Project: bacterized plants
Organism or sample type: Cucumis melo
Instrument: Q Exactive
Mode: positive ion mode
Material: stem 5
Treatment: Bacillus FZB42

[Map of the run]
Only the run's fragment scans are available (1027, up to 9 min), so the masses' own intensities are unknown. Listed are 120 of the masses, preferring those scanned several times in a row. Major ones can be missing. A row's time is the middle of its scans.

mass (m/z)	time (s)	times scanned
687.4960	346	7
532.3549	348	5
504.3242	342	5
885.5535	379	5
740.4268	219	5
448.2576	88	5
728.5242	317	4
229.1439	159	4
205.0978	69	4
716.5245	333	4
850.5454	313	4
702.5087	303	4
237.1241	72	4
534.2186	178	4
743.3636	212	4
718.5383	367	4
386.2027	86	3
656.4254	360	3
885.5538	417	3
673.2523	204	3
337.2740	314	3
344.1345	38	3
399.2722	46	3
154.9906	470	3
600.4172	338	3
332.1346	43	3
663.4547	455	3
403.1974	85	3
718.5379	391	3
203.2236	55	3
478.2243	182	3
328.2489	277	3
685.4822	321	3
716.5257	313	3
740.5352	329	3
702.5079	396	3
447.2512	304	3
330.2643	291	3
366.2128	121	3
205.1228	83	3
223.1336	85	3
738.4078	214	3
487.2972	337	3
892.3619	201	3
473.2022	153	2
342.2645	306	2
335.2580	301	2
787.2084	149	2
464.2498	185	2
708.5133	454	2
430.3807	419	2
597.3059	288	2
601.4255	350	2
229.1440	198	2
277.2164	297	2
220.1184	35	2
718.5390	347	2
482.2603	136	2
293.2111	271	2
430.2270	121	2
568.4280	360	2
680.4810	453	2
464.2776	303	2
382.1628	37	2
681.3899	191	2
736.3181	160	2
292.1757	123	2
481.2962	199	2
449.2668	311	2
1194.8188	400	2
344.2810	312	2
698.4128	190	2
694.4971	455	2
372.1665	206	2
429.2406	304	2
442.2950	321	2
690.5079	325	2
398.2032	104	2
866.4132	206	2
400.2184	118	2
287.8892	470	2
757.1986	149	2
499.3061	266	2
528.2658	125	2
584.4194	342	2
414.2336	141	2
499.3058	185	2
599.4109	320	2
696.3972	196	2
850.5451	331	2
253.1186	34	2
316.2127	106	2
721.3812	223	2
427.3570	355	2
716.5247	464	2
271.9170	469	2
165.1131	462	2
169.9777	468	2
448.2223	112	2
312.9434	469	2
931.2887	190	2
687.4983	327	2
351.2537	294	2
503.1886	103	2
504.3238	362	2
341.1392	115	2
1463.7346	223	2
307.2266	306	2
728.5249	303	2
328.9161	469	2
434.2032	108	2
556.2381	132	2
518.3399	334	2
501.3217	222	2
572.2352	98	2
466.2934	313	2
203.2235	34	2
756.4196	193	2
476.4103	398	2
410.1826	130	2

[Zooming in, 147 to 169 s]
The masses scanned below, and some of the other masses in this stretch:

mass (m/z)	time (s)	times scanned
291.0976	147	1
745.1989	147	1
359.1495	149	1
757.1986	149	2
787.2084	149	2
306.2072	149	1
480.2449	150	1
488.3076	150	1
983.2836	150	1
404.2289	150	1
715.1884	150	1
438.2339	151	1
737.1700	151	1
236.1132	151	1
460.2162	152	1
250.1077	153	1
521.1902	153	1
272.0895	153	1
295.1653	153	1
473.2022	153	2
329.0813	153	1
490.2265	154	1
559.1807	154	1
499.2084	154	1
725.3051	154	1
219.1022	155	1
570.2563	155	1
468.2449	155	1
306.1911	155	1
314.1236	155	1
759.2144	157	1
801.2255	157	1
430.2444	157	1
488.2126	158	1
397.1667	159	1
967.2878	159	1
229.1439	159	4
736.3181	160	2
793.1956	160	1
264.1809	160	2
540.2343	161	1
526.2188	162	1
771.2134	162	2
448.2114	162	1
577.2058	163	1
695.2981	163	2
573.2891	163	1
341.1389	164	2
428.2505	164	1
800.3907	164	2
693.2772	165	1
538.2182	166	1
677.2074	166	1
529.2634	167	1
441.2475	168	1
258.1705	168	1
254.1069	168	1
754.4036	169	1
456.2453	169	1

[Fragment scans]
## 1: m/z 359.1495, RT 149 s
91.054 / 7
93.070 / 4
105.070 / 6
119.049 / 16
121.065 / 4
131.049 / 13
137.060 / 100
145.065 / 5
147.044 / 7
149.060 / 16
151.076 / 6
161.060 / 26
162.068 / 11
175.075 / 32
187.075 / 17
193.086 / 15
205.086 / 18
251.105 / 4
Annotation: [M+H-H2O]+ of C20H24O7; best candidate, uncertain: COc1cc(C(O)C(CO)Oc2ccc(C=CCO)cc2OC)ccc1O.
Possible structures for C20H24O7 [M+H-H2O]+ (probability): COc1cc(C(O)C(CO)Oc2ccc(C=CCO)cc2OC)ccc1O: 0.58; something else: 0.42
Annotated peaks: 91.054 C7H7+; 93.070 C7H9+; 105.070 C8H9+; 119.049 C8H7O+; 121.065 C8H9O+; 131.049 C9H7O+; 137.060 C8H9O2+; 145.065 C10H9O+; 147.044 C9H7O2+; 149.060 C9H9O2+; 151.076 C9H11O2+; 161.060 C10H9O2+; 162.068 C10H10O2+•; 175.075 C11H11O2+; 187.075 C12H11O2+; 193.086 C11H13O3+; 205.086 C12H13O3+

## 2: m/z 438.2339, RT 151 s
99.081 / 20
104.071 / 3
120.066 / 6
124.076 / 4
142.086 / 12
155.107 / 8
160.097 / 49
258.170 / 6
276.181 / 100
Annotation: Ion formula C19H36NO10+; adduct and structure open.
Annotated peaks: 99.081 C6H11O+; 120.066 C4H10NO3+; 124.076 C7H10NO+; 142.086 C7H12NO2+; 155.107 C9H15O2+; 160.097 C7H14NO3+; 258.170 C13H24NO4+; 276.181 C13H26NO5+

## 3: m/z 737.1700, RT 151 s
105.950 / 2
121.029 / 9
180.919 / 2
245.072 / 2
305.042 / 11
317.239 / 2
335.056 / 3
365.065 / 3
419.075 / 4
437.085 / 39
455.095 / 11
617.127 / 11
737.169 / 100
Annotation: C34H34NaO17+; most likely C34H34O17 as [M+Na]+. No structure assigned. Class: Flavonoids.
Possible structures for C34H34O17 [M+Na]+ (probability): O=C(OCC1OC(OC2C(c3c(O)cc(O)c4c(=O)cc(-c5ccc(O)cc5)oc34)OC(CO)C(O)C2O)C(O)C(O)C1O)c1ccc(O)cc1 (in silico): 0.08; O=C(OCC1OC(OC2C(c3c(O)cc4oc(-c5ccc(O)cc5)cc(=O)c4c3O)OC(CO)C(O)C2O)C(O)C(O)C1O)c1ccc(O)cc1 (in silico): 0.06; something else: 0.86
Annotated peaks: 121.029 C7H5O2+; 305.042 C16H10NaO5+; 335.056 C19H11O6+; 419.075 C21H16NaO8+; 437.085 C21H18NaO9+; 455.095 C21H20NaO10+; 617.127 C30H26NaO13+; 737.169 C34H34NaO17+ precursor

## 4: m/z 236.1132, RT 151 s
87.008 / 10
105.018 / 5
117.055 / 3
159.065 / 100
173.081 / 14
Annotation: Tentatively triacetin, CC(=O)OCC(COC(C)=O)OC(C)=O or a related isomer (C9H14O6, [M+NH4]+).
Possible structures for C9H14O6 [M+NH4]+ (probability): triacetin, CC(=O)OCC(COC(C)=O)OC(C)=O: 0.48; something else: 0.52
Annotated peaks: 87.008 C3H3O3+; 105.018 C3H5O4+; 159.065 C7H11O4+ (C2H7NO2 lost); 173.081 C8H13O4+ (CH5NO2 lost)

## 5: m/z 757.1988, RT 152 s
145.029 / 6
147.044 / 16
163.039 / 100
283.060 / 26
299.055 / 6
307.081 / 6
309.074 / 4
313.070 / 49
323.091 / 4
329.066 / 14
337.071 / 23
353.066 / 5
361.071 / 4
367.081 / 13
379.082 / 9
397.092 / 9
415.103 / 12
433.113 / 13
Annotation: Tentatively O=C(C=Cc1ccc(O)c(O)c1)OCC1OC(OC2C(c3c(O)cc4oc(-c5ccc(O)cc5)cc(=O)c4c3O)OC(CO)C(O)C2O)C(O)C(O)C1O or a related isomer (C36H36O18, [M+H]+).
Possible structures for C36H36O18 [M+H]+ (probability): O=C(C=Cc1ccc(O)c(O)c1)OCC1OC(OC2C(c3c(O)cc4oc(-c5ccc(O)cc5)cc(=O)c4c3O)OC(CO)C(O)C2O)C(O)C(O)C1O: 0.23; Isovitexin 7-O-(6'''-caffeoyl)-glucopyranoside, O=C(C=Cc1ccc(O)c(O)c1)OCC1OC(Oc2cc3oc(-c4ccc(O)cc4)cc(=O)c3c(O)c2C2OC(CO)C(O)C(O)C2O)C(O)C(O)C1O: 0.08; something else: 0.69
Annotated peaks: 145.029 C9H5O2+; 147.044 C9H7O2+; 163.039 C9H7O3+; 283.060 C16H11O5+; 299.055 C16H11O6+; 307.081 C15H15O7+; 313.070 C17H13O6+; 323.091 C19H15O5+; 329.066 C17H13O7+; 337.071 C19H13O6+; 353.066 C19H13O7+; 361.071 C21H13O6+; 367.081 C20H15O7+; 379.082 C21H15O7+; 397.092 C21H17O8+; 415.103 C21H19O9+; 433.113 C21H21O10+

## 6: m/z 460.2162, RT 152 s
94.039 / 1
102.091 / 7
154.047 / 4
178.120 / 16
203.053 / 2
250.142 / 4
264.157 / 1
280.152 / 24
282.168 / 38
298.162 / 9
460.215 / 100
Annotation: C19H35NNaO10+; most likely C19H35NO10 as [M+Na]+. No structure assigned.
Annotated peaks: 102.091 C5H12NO+; 154.047 C5H9NNaO3+; 178.120 C9H17NNaO+; 203.053 C6H12NaO6+; 250.142 C12H21NNaO3+; 280.152 C13H23NNaO4+; 282.168 C13H25NNaO4+; 298.162 C13H25NNaO5+; 460.215 C19H35NNaO10+ precursor

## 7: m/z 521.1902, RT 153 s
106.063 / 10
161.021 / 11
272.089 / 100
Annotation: Ion formula C26H30N2NaO8+; adduct and structure open.
Annotated peaks: 106.063 C5H9NNa+; 161.021 C7H6NaO3+; 272.089 C13H15NNaO4+

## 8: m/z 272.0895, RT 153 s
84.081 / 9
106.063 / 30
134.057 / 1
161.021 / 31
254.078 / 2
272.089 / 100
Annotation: C13H15NNaO4+; most likely C13H15NO4 as [M+Na]+. No structure assigned.
Possible structures for C13H15NO4 [M+Na]+ (probability): 1-(3-hydroxybenzoyl)piperidine-2-carboxylic acid, O=C(O)C1CCCCN1C(=O)c1cccc(O)c1: 0.17; something else: 0.83
Annotated peaks: 84.081 C5H10N+; 106.063 C5H9NNa+; 161.021 C7H6NaO3+; 254.078 C13H13NNaO3+ (H2O lost); 272.089 C13H15NNaO4+ precursor

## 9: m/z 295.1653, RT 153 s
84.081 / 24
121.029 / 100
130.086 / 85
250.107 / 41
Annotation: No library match. Ranked ion formulas (unconfirmed): C15H23N2O4+, score 0.89. If right, neutral C15H22N2O4, [M+H]+. Assuming C15H23N2O4+: assigned ions: 250.107 C13H16NO4+, 130.086 C6H12NO2+, 121.029 C7H5O2+, 84.081 C5H10N+. Losses from the precursor: C2H7N to 250.107.

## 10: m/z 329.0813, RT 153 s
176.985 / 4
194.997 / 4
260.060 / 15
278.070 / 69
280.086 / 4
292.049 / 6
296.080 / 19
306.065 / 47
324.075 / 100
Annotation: Reads as metal adduct ion.

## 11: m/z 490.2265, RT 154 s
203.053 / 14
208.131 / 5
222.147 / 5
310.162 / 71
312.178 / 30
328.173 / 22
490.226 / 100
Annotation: C20H37NNaO11+; most likely C20H37NO11 as [M+Na]+. No structure assigned.
Annotated peaks: 203.053 C6H12NaO6+; 208.131 C10H19NNaO2+; 222.147 C11H21NNaO2+; 310.162 C14H25NNaO5+; 312.178 C14H27NNaO5+; 328.173 C14H27NNaO6+; 490.226 C20H37NNaO11+ precursor

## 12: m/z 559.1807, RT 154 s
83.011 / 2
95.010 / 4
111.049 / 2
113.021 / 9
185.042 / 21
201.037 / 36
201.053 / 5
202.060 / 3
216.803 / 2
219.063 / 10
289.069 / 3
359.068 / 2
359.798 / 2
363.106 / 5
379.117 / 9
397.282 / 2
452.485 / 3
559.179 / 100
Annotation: C26H32NaO12+; most likely C26H32O12 as [M+Na]+. No structure assigned.
Possible structures for C26H32O12 [M+Na]+ (probability): 1-Hydroxypinoresinol 1-O-glucoside, COc1cc(C2OCC3(OC4OC(CO)C(O)C(O)C4O)C(c4ccc(O)c(OC)c4)OCC23)ccc1O: 0.08; COc1cc(C(=O)C(CO)Oc2ccc(C=CCOC3OC(CO)C(O)C(O)C3O)cc2OC)ccc1O (in silico): 0.08; something else: 0.84
Annotated peaks: 83.011 C2H4NaO2+; 95.010 C3H4NaO2+; 113.021 C3H6NaO3+; 185.042 C6H10NaO5+; 201.037 C6H10NaO6+; 201.053 C10H10NaO3+; 219.063 C10H12NaO4+; 289.069 C13H14NaO6+; 363.106 C16H20NaO8+; 379.117 C20H20NaO6+; 559.179 C26H32NaO12+ precursor

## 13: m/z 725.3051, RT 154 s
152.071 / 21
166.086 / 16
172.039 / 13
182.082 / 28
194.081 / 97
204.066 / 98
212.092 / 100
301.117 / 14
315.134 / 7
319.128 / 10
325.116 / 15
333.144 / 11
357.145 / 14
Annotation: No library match. Ranked ion formulas (unconfirmed): C39H46N2NaO10+, score 0.10. Fragments with one fitting formula: 152.071 C8H10NO2+.

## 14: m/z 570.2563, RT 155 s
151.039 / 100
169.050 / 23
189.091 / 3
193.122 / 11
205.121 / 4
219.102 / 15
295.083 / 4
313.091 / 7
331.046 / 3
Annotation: C27H40NO12+; most likely C27H36O12 as [M+NH4]+. No structure assigned. Class: Tannins.
Possible structures for C27H36O12 [M+NH4]+ (probability): COc1cc(C(=O)OCC2OC(OC(C)C=CC3(O)C4(C)COC3(C)CC(=O)C4)C(O)C(O)C2O)ccc1O (in silico): 0.20; something else: 0.80
Annotated peaks: 151.039 C8H7O3+; 169.050 C8H9O4+; 193.122 C12H17O2+; 219.102 C13H15O3+; 295.083 C14H15O7+; 313.091 C14H17O8+

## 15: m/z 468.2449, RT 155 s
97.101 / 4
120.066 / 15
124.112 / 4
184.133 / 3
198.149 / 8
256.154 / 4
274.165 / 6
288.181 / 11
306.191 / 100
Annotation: Appears at about the same time as scan 11, and together they fit one molecule, C20H37NO11, as [M+Na]+ there and [M+H]+ here. That would make the ion C20H38NO11+.
Annotated peaks: 120.066 C4H10NO3+; 124.112 C8H14N+; 198.149 C11H20NO2+; 256.154 C13H22NO4+; 274.165 C13H24NO5+; 288.181 C14H26NO5+; 306.191 C14H28NO6+

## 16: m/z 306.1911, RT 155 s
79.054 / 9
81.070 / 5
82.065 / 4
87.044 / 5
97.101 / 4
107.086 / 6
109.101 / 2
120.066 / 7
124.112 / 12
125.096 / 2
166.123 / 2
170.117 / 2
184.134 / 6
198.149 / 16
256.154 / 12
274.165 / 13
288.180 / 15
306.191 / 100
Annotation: Tentative composition C14H28NO6+.
Annotated peaks: 79.054 C6H7+; 81.070 C6H9+; 82.065 C5H8N+; 87.044 C4H7O2+; 97.101 C7H13+; 107.086 C8H11+; 109.101 C8H13+; 120.066 C4H10NO3+; 124.112 C8H14N+; 125.096 C8H13O+; 166.123 C10H16NO+; 170.117 C9H16NO2+; 184.134 C10H18NO2+; 198.149 C11H20NO2+; 256.154 C13H22NO4+; 274.165 C13H24NO5+ (CH4O lost); 288.180 C14H26NO5+ (H2O lost); 306.191 C14H28NO6+ precursor

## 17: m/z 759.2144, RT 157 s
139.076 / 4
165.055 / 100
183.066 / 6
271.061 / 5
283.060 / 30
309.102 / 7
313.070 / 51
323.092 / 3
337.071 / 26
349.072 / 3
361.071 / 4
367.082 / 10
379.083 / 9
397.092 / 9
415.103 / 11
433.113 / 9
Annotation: C36H39O18+; most likely C36H38O18 as [M+H]+. No structure assigned.
Annotated peaks: 139.076 C8H11O2+; 165.055 C9H9O3+; 183.066 C9H11O4+; 271.061 C15H11O5+; 283.060 C16H11O5+; 313.070 C17H13O6+; 337.071 C19H13O6+; 367.082 C20H15O7+; 379.083 C21H15O7+; 397.092 C21H17O8+; 415.103 C21H19O9+; 433.113 C21H21O10+

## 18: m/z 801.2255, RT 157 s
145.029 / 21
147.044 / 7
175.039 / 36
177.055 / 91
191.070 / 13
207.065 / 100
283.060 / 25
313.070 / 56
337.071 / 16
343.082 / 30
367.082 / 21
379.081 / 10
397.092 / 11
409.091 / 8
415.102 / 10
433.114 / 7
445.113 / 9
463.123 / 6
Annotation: Tentatively 6'''-O-Sinapoylsaponarin, COc1cc(C=CC(=O)OCC2OC(Oc3cc4oc(-c5ccc(O)cc5)cc(=O)c4c(O)c3C3OC(CO)C(O)C(O)C3O)C(O)C(O)C2O)cc(OC)c1O or a related isomer (C38H40O19, [M+H]+).
Possible structures for C38H40O19 [M+H]+ (probability): 6'''-O-Sinapoylsaponarin, COc1cc(C=CC(=O)OCC2OC(Oc3cc4oc(-c5ccc(O)cc5)cc(=O)c4c(O)c3C3OC(CO)C(O)C(O)C3O)C(O)C(O)C2O)cc(OC)c1O: 0.15; 2''-O-(6-sinapoylglucosyl)isovitexin, COc1cc(C=CC(=O)OCC2OC(OC3C(c4c(O)cc5oc(-c6ccc(O)cc6)cc(=O)c5c4O)OC(CO)C(O)C3O)C(O)C(O)C2O)cc(OC)c1O: 0.09; something else: 0.76
Annotated peaks: 145.029 C9H5O2+; 147.044 C9H7O2+; 175.039 C10H7O3+; 177.055 C10H9O3+; 191.070 C11H11O3+; 207.065 C11H11O4+; 283.060 C16H11O5+; 313.070 C17H13O6+; 337.071 C19H13O6+; 343.082 C18H15O7+; 367.082 C20H15O7+; 379.081 C21H15O7+; 397.092 C21H17O8+; 409.091 C22H17O8+; 415.102 C21H19O9+; 433.114 C21H21O10+; 445.113 C22H21O10+; 463.123 C22H23O11+

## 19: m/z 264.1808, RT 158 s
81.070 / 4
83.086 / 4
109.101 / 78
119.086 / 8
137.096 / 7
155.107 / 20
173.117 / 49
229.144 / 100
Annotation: A weak lead: MG 9:1;O, C12H22O5, [M+NH4]+.
Annotated peaks: 81.070 C6H9+; 109.101 C8H13+; 119.086 C9H11+; 137.096 C9H13O+; 155.107 C9H15O2+; 173.117 C9H17O3+ (C3H9NO2 lost); 229.144 C12H21O4+ (H2O + NH3 lost)

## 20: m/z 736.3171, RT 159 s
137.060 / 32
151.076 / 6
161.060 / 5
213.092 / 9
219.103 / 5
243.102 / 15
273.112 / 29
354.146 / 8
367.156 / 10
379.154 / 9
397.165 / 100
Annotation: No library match. Ranked ion formulas (unconfirmed): C36H50NO15+, score 0.12.

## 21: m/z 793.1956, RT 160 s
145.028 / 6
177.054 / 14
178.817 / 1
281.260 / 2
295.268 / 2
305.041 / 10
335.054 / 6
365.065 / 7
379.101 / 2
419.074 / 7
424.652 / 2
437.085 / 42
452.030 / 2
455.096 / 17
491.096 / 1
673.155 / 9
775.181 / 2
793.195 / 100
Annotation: C37H38NaO18+; most likely C37H38O18 as [M+Na]+. No structure assigned.
Possible structures for C37H38O18 [M+Na]+ (probability): 2''-O-(6-feruloylglucosyl)isovitexin, COc1cc(C=CC(=O)OCC2OC(OC3C(c4c(O)cc5oc(-c6ccc(O)cc6)cc(=O)c5c4O)OC(CO)C(O)C3O)C(O)C(O)C2O)ccc1O: 0.27; 6'''-Feruloylsaponarin, COc1cc(C=CC(=O)OCC2OC(Oc3cc4oc(-c5ccc(O)cc5)cc(=O)c4c(O)c3C3OC(CO)C(O)C(O)C3O)C(O)C(O)C2O)ccc1O: 0.12; something else: 0.61
Annotated peaks: 145.028 C9H5O2+; 177.054 C10H9O3+; 305.041 C16H10NaO5+; 335.054 C17H12NaO6+; 365.065 C20H13O7+; 379.101 C16H20NaO9+; 419.074 C21H16NaO8+; 437.085 C21H18NaO9+; 455.096 C21H20NaO10+; 793.195 C37H38NaO18+ precursor

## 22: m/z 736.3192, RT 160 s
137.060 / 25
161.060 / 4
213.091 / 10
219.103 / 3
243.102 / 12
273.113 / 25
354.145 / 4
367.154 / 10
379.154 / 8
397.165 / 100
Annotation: Tentative composition C37H46N5O11+. This ion alone may not settle the call.
Annotated peaks: 137.060 C8H9O2+; 213.091 C14H13O2+; 243.102 C15H15O3+; 354.145 C19H20N3O4+; 367.154 C22H23O5+

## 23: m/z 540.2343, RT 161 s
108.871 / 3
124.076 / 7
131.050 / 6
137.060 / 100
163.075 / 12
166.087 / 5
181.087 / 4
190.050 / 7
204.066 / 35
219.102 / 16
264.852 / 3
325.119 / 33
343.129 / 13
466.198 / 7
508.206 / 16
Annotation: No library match. Ranked ion formulas (unconfirmed): C24H40NNaO9P+, score 0.37. Losses from the precursor: CH4O to 508.206. Fragments with one fitting formula: 124.076 C7H10NO+.

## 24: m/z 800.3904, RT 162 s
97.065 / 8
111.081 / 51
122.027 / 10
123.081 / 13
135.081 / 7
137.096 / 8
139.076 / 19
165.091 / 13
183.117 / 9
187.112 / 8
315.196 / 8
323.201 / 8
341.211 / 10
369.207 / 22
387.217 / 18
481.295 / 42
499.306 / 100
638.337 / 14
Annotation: C39H62NO14S+; most likely C39H61NO14S as [M+H]+. No structure assigned.
Possible structures for C39H61NO14S [M+H]+ (probability): CC1(C)C(=O)C(OC2OC(CO)C(O)C(O)C2O)CC2C1=CCC1C2(C)C(=O)CC2(C)C(C(C)(O)C(=O)CC(SCC(N)C(=O)O)C(C)(C)O)C(O)CC12C (in silico): 0.14; something else: 0.86
Annotated peaks: 97.065 C6H9O+; 111.081 C7H11O+; 122.027 C3H8NO2S+; 123.081 C8H11O+; 135.081 C9H11O+; 137.096 C9H13O+; 139.076 C8H11O2+; 165.091 C10H13O2+; 183.117 C14H15+; 187.112 C13H15O+; 315.196 C20H27O3+; 323.201 C22H27O2+; 341.211 C22H29O3+; 369.207 C23H29O4+; 387.217 C23H31O5+; 481.295 C30H41O5+; 499.306 C30H43O6+; 638.337 C33H52NO9S+

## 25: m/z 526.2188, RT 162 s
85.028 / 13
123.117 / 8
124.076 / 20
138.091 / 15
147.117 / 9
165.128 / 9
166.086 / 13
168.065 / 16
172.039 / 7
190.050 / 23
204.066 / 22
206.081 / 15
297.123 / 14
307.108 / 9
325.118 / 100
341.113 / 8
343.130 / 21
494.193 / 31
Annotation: C27H32N3O8+; most likely C27H31N3O8 as [M+H]+. No structure assigned.
Annotated peaks: 85.028 C4H5O2+; 123.117 C9H15+; 124.076 C7H10NO+; 138.091 C8H12NO+; 147.117 C11H15+; 165.128 C11H17O+; 166.086 C9H12NO2+; 168.065 C8H10NO3+; 172.039 C10H6NO2+; 190.050 C10H8NO3+; 204.066 C11H10NO3+; 206.081 C11H12NO3+; 297.123 C17H17N2O3+; 307.108 C18H15N2O3+; 325.118 C18H17N2O4+; 341.113 C18H17N2O5+; 343.130 C18H19N2O5+; 494.193 C26H28N3O7+ (CH4O lost)

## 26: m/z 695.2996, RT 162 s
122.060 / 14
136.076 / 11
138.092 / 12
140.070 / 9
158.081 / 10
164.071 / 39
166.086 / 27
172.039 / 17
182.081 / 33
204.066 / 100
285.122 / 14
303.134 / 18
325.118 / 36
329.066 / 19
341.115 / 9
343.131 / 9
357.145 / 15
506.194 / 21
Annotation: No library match. No formula scored well. Fragments with one fitting formula: 158.081 C7H12NO3+, 140.070 C7H10NO2+, 138.092 C8H12NO+, 136.076 C8H10NO+, 122.060 C7H8NO+.

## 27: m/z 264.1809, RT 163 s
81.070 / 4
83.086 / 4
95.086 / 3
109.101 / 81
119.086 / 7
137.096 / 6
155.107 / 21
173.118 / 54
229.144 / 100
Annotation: A weak lead: MG 9:1;O, C12H22O5, [M+NH4]+.
Annotated peaks: 109.101 C8H13+; 119.086 C9H11+; 137.096 C9H13O+; 155.107 C9H15O2+; 173.118 C9H17O3+ (C3H9NO2 lost); 229.144 C12H21O4+ (H2O + NH3 lost)

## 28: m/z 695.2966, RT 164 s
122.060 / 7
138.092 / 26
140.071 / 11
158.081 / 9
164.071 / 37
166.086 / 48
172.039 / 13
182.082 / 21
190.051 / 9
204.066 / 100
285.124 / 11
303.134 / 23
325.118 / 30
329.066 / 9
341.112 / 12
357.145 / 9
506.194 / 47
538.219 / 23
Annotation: C35H43N4O11+; most likely C35H42N4O11 as [M+H]+. No structure assigned.
Annotated peaks: 122.060 C7H8NO+; 138.092 C8H12NO+; 140.071 C7H10NO2+; 158.081 C7H12NO3+; 164.071 C9H10NO2+; 166.086 C9H12NO2+; 172.039 C10H6NO2+; 182.082 C9H12NO3+; 190.051 C10H8NO3+; 204.066 C11H10NO3+; 285.124 C16H17N2O3+; 303.134 C16H19N2O4+; 325.118 C18H17N2O4+; 329.066 C17H13O7+; 341.112 C18H17N2O5+; 357.145 C19H21N2O5+; 538.219 C28H32N3O8+

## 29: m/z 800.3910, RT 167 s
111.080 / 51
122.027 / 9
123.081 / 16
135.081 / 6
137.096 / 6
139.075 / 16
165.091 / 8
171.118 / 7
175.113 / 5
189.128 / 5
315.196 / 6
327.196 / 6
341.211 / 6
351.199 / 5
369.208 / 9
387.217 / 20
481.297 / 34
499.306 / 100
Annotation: Tentative composition C39H62NO14S+.
Annotated peaks: 111.080 C7H11O+; 122.027 C3H8NO2S+; 123.081 C8H11O+; 135.081 C9H11O+; 137.096 C9H13O+; 139.075 C8H11O2+; 165.091 C10H13O2+; 171.118 C13H15+; 175.113 C12H15O+; 189.128 C13H17O+; 315.196 C20H27O3+; 327.196 C21H27O3+; 341.211 C22H29O3+; 351.199 C20H31O3S+; 387.217 C23H31O5+; 499.306 C30H43O6+

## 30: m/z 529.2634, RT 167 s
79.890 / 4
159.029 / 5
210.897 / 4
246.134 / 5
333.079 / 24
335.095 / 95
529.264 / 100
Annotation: Tentative composition C24H42NaO11+.
Possible structures for C24H42O11 [M+Na]+ (probability): CC1=C(CCC(C)O)C(C)(C)CC(OC2OC(COC3OCC(O)C(O)C3O)C(O)C(O)C2O)C1: 0.09; 4-Megastigmene-6a,9R-diol 9-[apiosyl-(1->6)-glucoside], CC1=CCCC(C)(C)C1(O)CCC(C)OC1OC(COC2OCC(O)(CO)C2O)C(O)C(O)C1O: 0.05; something else: 0.86
Annotated peaks: 159.029 C6H7O5+; 333.079 C11H18NaO10+; 335.095 C11H20NaO10+; 529.264 C24H42NaO11+ precursor

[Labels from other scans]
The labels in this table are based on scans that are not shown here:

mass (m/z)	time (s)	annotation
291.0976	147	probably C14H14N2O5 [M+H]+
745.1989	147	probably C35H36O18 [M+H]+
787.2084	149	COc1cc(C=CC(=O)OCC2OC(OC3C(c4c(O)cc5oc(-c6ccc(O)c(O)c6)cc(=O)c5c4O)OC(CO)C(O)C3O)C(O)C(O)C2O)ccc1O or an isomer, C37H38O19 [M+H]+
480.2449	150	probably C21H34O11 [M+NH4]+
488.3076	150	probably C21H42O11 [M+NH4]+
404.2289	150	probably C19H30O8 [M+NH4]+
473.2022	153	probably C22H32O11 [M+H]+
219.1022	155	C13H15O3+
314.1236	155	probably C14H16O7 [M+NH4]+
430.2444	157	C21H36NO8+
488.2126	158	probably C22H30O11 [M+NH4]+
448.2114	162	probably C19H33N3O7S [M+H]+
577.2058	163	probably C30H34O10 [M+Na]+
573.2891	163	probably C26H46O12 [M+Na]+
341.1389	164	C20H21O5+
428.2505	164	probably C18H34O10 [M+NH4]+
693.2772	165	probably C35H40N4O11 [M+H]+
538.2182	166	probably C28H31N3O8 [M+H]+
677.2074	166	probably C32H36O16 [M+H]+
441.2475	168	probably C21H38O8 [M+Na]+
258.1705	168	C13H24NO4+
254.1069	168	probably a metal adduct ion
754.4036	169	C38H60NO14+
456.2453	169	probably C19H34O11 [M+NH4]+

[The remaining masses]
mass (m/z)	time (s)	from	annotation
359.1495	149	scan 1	tentatively COc1cc(C(O)C(CO)Oc2ccc(C=CCO)cc2OC)ccc1O, C20H24O7 [M+H-H2O]+
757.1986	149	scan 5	tentatively O=C(C=Cc1ccc(O)c(O)c1)OCC1OC(OC2C(c3c(O)cc4oc(-c5ccc(O)cc5)cc(=O)c4c3O)OC(CO)C(O)C2O)C(O)C(O)C1O or an isomer, C36H36O18 [M+H]+
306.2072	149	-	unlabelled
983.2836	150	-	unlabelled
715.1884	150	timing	probably [M+H]+ of the molecule that gives 737.1700 (C34H34O17)
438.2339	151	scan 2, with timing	probably [M+H]+ of the molecule that gives 460.2162 (C19H35NO10)
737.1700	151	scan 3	probably C34H34O17 [M+Na]+
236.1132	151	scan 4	tentatively triacetin or an isomer, C9H14O6 [M+NH4]+
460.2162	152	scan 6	probably C19H35NO10 [M+Na]+
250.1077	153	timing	probably [M+H]+ of the molecule that gives 272.0895 (C13H15NO4)
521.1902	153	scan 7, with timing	probably [2M+Na]+ of the molecule that gives 272.0895 (C13H15NO4)
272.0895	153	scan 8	probably C13H15NO4 [M+Na]+
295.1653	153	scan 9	unlabelled
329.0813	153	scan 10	probably a metal adduct ion
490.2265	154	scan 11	probably C20H37NO11 [M+Na]+
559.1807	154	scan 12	probably C26H32O12 [M+Na]+
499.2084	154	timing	probably [2M+H]+ of the molecule that gives 272.0895 (C13H15NO4)
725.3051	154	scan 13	unlabelled
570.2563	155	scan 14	probably C27H36O12 [M+NH4]+
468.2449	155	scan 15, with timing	probably [M+H]+ of the molecule that gives 490.2265 (C20H37NO11)
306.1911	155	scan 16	tentatively C14H28NO6+
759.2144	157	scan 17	probably C36H38O18 [M+H]+
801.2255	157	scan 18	tentatively 6'''-O-Sinapoylsaponarin or an isomer, C38H40O19 [M+H]+
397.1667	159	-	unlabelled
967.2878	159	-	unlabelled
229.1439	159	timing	probably [M+H-H2O]+ of the molecule that gives 264.1809 (tentatively MG 9:1;O)
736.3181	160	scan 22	tentatively C37H46N5O11+
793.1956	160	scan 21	probably C37H38O18 [M+Na]+
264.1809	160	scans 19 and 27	tentatively MG 9:1;O, C12H22O5 [M+NH4]+
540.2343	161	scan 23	unlabelled
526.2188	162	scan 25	probably C27H31N3O8 [M+H]+
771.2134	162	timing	probably [M+H]+ of the molecule that gives 793.1956 (C37H38O18)
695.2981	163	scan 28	probably C35H42N4O11 [M+H]+
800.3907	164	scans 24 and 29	probably C39H61NO14S [M+H]+
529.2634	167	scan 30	tentatively C24H42NaO11+

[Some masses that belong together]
- At 151 s, 2 masses probably come from one molecule, C34H34O17: 737.1700 [M+Na]+ and 715.1884 [M+H]+.
- At 152 s, 2 masses probably come from one molecule, C19H35NO10: 460.2162 [M+Na]+ and 438.2339 [M+H]+.
- At 153 s, 4 masses probably come from one molecule, C13H15NO4: 272.0895 [M+Na]+, 250.1077 [M+H]+, 499.2084 [2M+H]+ and 521.1902 [2M+Na]+.
- At 154 s, 2 masses probably come from one molecule, C20H37NO11: 490.2265 [M+Na]+ and 468.2449 [M+H]+.
- At 160 s, 2 masses probably come from one molecule, C37H38O18: 793.1956 [M+Na]+ and 771.2134 [M+H]+.
- At 160 s, 2 masses probably come from one molecule, tentatively MG 9:1;O (C12H22O5): 264.1809 [M+NH4]+ and 229.1439 [M+H-H2O]+.